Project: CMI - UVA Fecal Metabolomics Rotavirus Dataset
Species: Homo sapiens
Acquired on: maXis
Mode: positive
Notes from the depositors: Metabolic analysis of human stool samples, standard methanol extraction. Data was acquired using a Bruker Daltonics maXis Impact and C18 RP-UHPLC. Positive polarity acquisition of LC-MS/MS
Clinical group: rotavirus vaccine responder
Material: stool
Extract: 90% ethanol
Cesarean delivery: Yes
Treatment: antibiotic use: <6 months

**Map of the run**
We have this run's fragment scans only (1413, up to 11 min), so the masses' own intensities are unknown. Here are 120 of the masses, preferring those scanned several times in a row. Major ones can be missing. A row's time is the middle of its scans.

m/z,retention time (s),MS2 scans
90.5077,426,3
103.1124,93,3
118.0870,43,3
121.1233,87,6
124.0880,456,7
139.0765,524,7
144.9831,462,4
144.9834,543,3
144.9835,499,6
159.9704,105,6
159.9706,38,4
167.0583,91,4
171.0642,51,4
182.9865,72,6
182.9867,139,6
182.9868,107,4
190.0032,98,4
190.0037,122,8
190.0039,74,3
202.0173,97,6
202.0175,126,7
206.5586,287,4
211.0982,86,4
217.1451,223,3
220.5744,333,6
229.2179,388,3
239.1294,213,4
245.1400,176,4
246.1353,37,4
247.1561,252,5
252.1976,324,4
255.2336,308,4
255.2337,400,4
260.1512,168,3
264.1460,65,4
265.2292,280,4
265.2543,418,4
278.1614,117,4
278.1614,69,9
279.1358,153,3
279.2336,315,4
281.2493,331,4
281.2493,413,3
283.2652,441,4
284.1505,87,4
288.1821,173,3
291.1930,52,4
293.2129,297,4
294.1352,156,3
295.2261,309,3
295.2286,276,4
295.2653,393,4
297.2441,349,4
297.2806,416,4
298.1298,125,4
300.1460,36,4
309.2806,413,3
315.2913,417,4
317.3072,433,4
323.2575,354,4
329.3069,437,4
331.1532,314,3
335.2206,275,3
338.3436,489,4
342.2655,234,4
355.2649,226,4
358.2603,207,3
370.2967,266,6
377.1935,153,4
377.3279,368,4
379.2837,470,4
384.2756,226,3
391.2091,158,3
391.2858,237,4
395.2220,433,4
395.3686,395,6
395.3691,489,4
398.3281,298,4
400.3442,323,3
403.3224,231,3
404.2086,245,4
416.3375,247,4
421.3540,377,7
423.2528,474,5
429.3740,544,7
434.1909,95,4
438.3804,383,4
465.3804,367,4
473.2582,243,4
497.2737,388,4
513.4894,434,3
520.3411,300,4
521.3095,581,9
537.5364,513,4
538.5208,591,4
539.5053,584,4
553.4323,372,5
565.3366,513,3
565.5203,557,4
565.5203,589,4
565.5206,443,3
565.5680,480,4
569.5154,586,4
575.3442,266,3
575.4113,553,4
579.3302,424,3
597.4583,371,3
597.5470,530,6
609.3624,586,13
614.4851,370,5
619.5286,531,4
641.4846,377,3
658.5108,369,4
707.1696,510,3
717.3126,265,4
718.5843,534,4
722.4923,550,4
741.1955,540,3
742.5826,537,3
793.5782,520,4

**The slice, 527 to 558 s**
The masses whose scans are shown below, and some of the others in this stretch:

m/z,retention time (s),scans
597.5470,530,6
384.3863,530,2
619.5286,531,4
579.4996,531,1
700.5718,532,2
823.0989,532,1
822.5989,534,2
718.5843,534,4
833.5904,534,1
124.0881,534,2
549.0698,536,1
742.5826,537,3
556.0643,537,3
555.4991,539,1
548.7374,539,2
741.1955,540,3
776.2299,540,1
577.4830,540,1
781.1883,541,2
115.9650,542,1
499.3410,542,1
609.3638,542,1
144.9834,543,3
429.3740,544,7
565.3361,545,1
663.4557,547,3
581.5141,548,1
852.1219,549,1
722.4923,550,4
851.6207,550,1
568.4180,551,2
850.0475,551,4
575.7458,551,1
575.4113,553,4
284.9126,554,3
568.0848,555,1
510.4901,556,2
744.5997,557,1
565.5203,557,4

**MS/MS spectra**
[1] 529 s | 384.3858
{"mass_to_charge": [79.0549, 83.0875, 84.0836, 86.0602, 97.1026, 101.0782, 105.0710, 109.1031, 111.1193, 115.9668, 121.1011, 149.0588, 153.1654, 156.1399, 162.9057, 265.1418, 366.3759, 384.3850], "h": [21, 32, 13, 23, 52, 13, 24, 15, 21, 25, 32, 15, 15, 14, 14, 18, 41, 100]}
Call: Composition C24H50NO2+; not identified further.

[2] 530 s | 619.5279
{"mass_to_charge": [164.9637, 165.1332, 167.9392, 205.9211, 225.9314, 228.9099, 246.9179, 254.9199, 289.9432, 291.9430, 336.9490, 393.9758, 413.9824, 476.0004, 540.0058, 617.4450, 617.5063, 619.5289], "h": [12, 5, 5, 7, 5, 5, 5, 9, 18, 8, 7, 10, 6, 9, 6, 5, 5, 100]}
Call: Ion formula probably C37H72NaO5+. This ion alone may not settle the call.

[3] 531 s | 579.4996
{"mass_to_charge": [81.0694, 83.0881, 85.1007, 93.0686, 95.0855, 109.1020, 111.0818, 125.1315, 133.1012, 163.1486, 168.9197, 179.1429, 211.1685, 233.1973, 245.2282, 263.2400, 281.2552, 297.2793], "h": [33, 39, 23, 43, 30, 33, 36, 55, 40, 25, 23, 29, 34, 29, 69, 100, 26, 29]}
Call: Ion formula probably C36H67O5+.

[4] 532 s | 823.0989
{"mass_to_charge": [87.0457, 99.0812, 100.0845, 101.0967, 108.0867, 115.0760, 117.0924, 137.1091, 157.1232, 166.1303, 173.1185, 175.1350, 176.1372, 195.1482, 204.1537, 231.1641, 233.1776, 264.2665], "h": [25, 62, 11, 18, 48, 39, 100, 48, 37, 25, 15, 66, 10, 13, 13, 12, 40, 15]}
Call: Small ions: 137.1091 C8H13N2+, 87.0457 C4H7O2+. Formula: undetermined. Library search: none.

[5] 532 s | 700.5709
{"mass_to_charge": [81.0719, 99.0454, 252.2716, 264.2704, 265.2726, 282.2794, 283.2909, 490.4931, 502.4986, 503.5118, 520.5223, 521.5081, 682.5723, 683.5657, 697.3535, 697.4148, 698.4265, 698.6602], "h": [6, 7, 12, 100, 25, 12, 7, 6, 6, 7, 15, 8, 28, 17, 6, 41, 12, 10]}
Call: Tentatively the lipid HexCer 34:1;O2 (C40H77NO8, [M+H]+). Estimated probability 0.56.
Assigned peaks: 99.0454 = C5H7O2+; 252.2716 = C17H34N+; 264.2704 = C18H34N+; 282.2794 = C18H36NO+; 502.4986 = C34H64NO+; 521.5081 = C38H65+

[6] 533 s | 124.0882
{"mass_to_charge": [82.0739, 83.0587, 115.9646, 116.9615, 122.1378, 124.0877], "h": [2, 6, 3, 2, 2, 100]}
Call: Ion formula probably C6H10N3+. This scan alone may not settle the call.

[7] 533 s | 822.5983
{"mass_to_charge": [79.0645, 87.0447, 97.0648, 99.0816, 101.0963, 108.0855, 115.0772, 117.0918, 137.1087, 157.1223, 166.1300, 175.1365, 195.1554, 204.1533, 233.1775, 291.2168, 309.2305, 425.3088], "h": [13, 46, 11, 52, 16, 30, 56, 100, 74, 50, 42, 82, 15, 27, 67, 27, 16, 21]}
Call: Small ions: 137.1087 C8H13N2+, 115.0772 C6H11O2+, 87.0447 C4H7O2+. Formula: undetermined. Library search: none.

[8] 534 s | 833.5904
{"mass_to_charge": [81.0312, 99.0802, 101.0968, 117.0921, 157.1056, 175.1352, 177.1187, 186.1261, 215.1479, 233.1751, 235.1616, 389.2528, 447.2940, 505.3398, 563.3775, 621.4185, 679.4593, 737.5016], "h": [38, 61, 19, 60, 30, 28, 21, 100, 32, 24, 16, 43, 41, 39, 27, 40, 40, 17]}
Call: Formula: undetermined. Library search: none.

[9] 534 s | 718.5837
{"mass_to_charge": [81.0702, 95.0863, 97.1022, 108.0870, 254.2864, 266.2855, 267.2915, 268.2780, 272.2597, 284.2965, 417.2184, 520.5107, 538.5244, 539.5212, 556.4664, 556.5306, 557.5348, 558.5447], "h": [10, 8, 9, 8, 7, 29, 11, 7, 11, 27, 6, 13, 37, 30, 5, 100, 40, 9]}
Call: Tentatively the lipid HexCer 34:0;O3 (C40H79NO9, [M+H]+). Estimated probability 0.54.
Assigned peaks: 81.0702 = C6H9+; 95.0863 = C7H11+; 97.1022 = C7H13+; 254.2864 = C17H36N+; 266.2855 = C18H36N+; 272.2597 = C16H34NO2+; 284.2965 = C18H38NO+; 520.5107 = C34H66NO2+; 538.5244 = C34H68NO3+; 539.5212 = C38H67O+; 556.5306 = C34H70NO4+

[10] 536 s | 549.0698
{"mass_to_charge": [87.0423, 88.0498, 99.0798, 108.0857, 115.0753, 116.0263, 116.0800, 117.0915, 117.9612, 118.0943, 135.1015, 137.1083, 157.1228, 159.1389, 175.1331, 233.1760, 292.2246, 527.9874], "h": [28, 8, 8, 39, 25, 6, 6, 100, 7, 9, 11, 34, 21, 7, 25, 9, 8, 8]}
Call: Small ions: 137.1083 C8H13N2+, 135.1015 C6H15O3+. Formula: undetermined. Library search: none.

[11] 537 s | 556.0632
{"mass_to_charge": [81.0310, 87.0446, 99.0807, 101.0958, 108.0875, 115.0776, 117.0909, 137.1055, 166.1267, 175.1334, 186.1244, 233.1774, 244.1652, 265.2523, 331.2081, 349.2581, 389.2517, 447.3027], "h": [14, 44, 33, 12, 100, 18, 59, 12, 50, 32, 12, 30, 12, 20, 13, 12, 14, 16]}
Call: Small ions: 87.0446 C4H7O2+. Formula: undetermined. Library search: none.

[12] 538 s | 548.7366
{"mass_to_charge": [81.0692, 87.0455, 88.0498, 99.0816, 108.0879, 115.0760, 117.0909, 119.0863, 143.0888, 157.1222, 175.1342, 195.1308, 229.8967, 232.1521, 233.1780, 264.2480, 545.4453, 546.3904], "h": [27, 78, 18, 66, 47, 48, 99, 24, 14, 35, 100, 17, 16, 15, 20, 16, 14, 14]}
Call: Small ions: 119.0863 C9H11+, 87.0455 C4H7O2+. Formula: undetermined. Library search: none.

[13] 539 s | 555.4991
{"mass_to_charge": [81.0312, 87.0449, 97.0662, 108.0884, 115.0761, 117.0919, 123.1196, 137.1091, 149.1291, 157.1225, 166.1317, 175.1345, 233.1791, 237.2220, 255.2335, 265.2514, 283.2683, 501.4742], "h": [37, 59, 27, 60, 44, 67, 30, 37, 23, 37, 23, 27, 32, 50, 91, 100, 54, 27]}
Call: Ion formula probably C34H67O5+. This scan alone may not settle the call.

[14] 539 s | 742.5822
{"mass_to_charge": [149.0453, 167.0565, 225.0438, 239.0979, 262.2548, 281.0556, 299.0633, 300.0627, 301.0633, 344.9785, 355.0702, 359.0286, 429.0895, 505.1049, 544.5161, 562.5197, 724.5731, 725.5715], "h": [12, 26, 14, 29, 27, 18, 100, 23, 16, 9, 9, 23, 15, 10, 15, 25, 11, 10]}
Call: Ion formula probably C42H80NO9+.

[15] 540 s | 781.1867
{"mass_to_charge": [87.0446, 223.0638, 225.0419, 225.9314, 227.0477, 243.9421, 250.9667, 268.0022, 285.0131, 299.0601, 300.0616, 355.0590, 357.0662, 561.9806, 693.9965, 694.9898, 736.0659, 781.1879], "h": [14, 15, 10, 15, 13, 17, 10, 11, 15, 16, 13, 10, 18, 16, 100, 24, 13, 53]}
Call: Small ions: 87.0446 C4H7O2+. Formula: undetermined. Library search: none.

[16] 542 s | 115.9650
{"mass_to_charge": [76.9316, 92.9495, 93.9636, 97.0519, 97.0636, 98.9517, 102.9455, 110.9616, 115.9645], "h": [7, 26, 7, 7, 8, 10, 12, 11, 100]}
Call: Likely inorganic or metal-containing ion. Estimated probability 0.80.

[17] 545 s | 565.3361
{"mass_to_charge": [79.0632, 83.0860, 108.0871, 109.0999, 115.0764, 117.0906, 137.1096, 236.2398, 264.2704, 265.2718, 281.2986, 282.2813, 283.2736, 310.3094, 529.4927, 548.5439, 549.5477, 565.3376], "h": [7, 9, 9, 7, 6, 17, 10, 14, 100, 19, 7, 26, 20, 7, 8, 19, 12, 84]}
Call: Small ions: 137.1096 C8H13N2+, 83.0860 C6H11+. Formula: undetermined. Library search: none.

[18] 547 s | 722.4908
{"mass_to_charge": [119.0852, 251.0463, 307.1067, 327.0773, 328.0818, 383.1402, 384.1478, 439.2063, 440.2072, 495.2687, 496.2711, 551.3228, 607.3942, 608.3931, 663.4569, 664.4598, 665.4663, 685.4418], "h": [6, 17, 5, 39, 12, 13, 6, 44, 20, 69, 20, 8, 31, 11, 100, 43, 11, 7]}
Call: Ion formula probably C44H69NO5P+. Estimated probability 0.58.
Assigned peaks: 119.0852 = C9H11+; 439.2063 = C26H32O4P+; 495.2687 = C30H40O4P+; 607.3942 = C38H56O4P+; 608.3931 = C37H55NO4P+; 663.4569 = C42H64O4P+ loss of C2H5NO

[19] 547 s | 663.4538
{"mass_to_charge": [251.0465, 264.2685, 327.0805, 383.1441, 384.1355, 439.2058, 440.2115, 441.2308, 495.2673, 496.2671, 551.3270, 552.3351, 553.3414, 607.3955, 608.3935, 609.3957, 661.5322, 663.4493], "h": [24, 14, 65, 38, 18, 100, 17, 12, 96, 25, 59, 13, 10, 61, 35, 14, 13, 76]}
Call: Neutral losses: C4H8 to 607.3955. Formula: undetermined. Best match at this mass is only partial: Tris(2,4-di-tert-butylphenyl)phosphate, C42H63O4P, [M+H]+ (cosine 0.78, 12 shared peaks).

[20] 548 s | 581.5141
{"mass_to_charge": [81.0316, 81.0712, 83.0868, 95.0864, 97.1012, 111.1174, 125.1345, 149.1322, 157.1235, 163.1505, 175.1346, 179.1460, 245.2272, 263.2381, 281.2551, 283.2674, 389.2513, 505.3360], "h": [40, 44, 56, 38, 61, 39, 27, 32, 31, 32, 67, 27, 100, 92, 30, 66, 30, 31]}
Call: Ion formula probably C36H69O5+. This scan alone may not settle the call. Estimated probability 0.69.
Assigned peaks: 81.0712 = C6H9+; 83.0868 = C6H11+; 95.0864 = C7H11+; 97.1012 = C7H13+; 111.1174 = C8H15+; 125.1345 = C9H17+; 157.1235 = C9H17O2+; 163.1505 = C12H19+; 175.1346 = C9H19O3+; 245.2272 = C18H29+; 263.2381 = C18H31O+; 283.2674 = C18H35O2+

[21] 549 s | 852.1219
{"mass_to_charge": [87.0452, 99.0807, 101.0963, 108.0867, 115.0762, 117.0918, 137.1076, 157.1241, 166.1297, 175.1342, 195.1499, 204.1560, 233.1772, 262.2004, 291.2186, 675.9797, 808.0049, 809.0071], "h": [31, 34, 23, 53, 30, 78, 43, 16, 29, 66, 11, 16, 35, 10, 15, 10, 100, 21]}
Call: Small ions: 87.0452 C4H7O2+. Formula: undetermined. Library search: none.

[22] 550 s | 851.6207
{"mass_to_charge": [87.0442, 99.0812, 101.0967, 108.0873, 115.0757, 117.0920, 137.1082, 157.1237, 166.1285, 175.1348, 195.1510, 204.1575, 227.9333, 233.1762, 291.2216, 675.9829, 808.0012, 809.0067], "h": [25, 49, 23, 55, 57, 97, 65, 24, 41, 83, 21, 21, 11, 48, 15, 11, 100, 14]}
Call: Small ions: 137.1082 C8H13N2+, 87.0442 C4H7O2+. Formula: undetermined. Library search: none.

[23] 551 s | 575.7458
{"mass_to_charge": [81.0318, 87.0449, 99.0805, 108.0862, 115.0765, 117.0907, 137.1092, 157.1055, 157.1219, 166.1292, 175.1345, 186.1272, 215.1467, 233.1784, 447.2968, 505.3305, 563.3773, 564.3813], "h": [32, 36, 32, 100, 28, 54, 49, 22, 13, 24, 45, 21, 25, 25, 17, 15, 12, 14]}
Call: Small ions: 137.1092 C8H13N2+, 87.0449 C4H7O2+. Formula: undetermined. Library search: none.

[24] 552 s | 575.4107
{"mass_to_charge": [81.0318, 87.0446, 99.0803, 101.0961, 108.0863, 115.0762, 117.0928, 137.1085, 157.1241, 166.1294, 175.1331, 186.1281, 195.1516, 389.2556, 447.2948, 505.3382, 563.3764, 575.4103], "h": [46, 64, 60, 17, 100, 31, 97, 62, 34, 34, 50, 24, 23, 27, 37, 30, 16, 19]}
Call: Small ions: 137.1085 C8H13N2+, 117.0928 C6H13O2+, 87.0446 C4H7O2+. Formula: undetermined. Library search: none.

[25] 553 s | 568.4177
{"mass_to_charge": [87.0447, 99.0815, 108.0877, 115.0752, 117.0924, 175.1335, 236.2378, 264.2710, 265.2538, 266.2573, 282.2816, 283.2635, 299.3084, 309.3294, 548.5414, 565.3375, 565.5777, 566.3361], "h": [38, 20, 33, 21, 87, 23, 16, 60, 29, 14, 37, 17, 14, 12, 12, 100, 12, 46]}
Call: Small ions: 87.0447 C4H7O2+. Formula: undetermined. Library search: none.

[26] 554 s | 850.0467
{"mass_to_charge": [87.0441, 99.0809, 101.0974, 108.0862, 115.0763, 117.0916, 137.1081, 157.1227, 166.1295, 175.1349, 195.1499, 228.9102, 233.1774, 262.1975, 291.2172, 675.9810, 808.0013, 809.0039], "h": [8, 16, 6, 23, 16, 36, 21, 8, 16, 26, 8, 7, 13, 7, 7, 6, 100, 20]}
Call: Neutral losses: C3H6 to 808.0013. Small ions: 137.1081 C8H13N2+, 87.0441 C4H7O2+. Formula: undetermined. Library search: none.

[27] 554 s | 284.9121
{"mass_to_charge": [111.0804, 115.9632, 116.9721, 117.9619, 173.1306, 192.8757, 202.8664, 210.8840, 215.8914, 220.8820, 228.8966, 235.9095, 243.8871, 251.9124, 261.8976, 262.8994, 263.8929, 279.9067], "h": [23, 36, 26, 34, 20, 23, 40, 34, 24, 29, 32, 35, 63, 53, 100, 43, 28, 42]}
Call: Likely inorganic or metal-containing ion. This scan alone may not settle the call. Estimated probability 0.78.

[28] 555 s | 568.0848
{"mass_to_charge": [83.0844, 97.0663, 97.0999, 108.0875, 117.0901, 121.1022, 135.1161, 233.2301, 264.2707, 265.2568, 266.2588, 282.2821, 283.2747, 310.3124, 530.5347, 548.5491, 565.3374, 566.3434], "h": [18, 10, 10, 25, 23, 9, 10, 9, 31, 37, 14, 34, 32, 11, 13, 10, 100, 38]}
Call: Small ions: 121.1022 C9H13+, 97.0663 C6H9O+. Formula: undetermined. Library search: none.

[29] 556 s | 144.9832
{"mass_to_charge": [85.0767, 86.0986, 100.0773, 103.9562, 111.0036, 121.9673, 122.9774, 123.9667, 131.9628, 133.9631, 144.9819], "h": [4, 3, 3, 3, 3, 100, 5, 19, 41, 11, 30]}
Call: Likely inorganic or metal-containing ion. Estimated probability 0.80.

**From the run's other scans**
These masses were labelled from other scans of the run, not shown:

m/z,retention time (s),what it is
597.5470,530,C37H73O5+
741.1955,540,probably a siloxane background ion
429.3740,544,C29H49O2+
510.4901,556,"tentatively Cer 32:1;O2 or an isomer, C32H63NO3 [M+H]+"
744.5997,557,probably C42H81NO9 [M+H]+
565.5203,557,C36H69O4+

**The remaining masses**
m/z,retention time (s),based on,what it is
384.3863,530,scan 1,probably C24H50NO2+
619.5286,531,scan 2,tentatively C37H72NaO5+
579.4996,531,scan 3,tentatively C36H67O5+
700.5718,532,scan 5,"tentatively HexCer 34:1;O2, C40H77NO8 [M+H]+"
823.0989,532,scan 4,unassigned
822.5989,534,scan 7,unassigned
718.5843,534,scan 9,"tentatively HexCer 34:0;O3, C40H79NO9 [M+H]+"
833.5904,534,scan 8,unassigned
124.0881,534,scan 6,tentatively C6H10N3+
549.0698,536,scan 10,unassigned
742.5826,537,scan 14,tentatively C42H80NO9+
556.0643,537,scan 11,unassigned
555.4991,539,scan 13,tentatively C34H67O5+
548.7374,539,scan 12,unassigned
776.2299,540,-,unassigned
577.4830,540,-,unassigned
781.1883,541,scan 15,unassigned
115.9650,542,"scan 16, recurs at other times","probably an inorganic or metal-containing ion (perhaps background, or a peak's tail)"
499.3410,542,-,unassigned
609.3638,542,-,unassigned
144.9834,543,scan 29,probably an inorganic or metal-containing ion
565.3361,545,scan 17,unassigned
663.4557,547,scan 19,unassigned
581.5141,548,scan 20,tentatively C36H69O5+
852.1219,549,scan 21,unassigned
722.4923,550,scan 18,tentatively C44H69NO5P+
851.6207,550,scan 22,unassigned
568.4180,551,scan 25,unassigned
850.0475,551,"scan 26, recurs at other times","unassigned (perhaps background, or a peak's tail)"
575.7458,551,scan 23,unassigned
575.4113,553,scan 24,unassigned
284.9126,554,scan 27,probably an inorganic or metal-containing ion
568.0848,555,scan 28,unassigned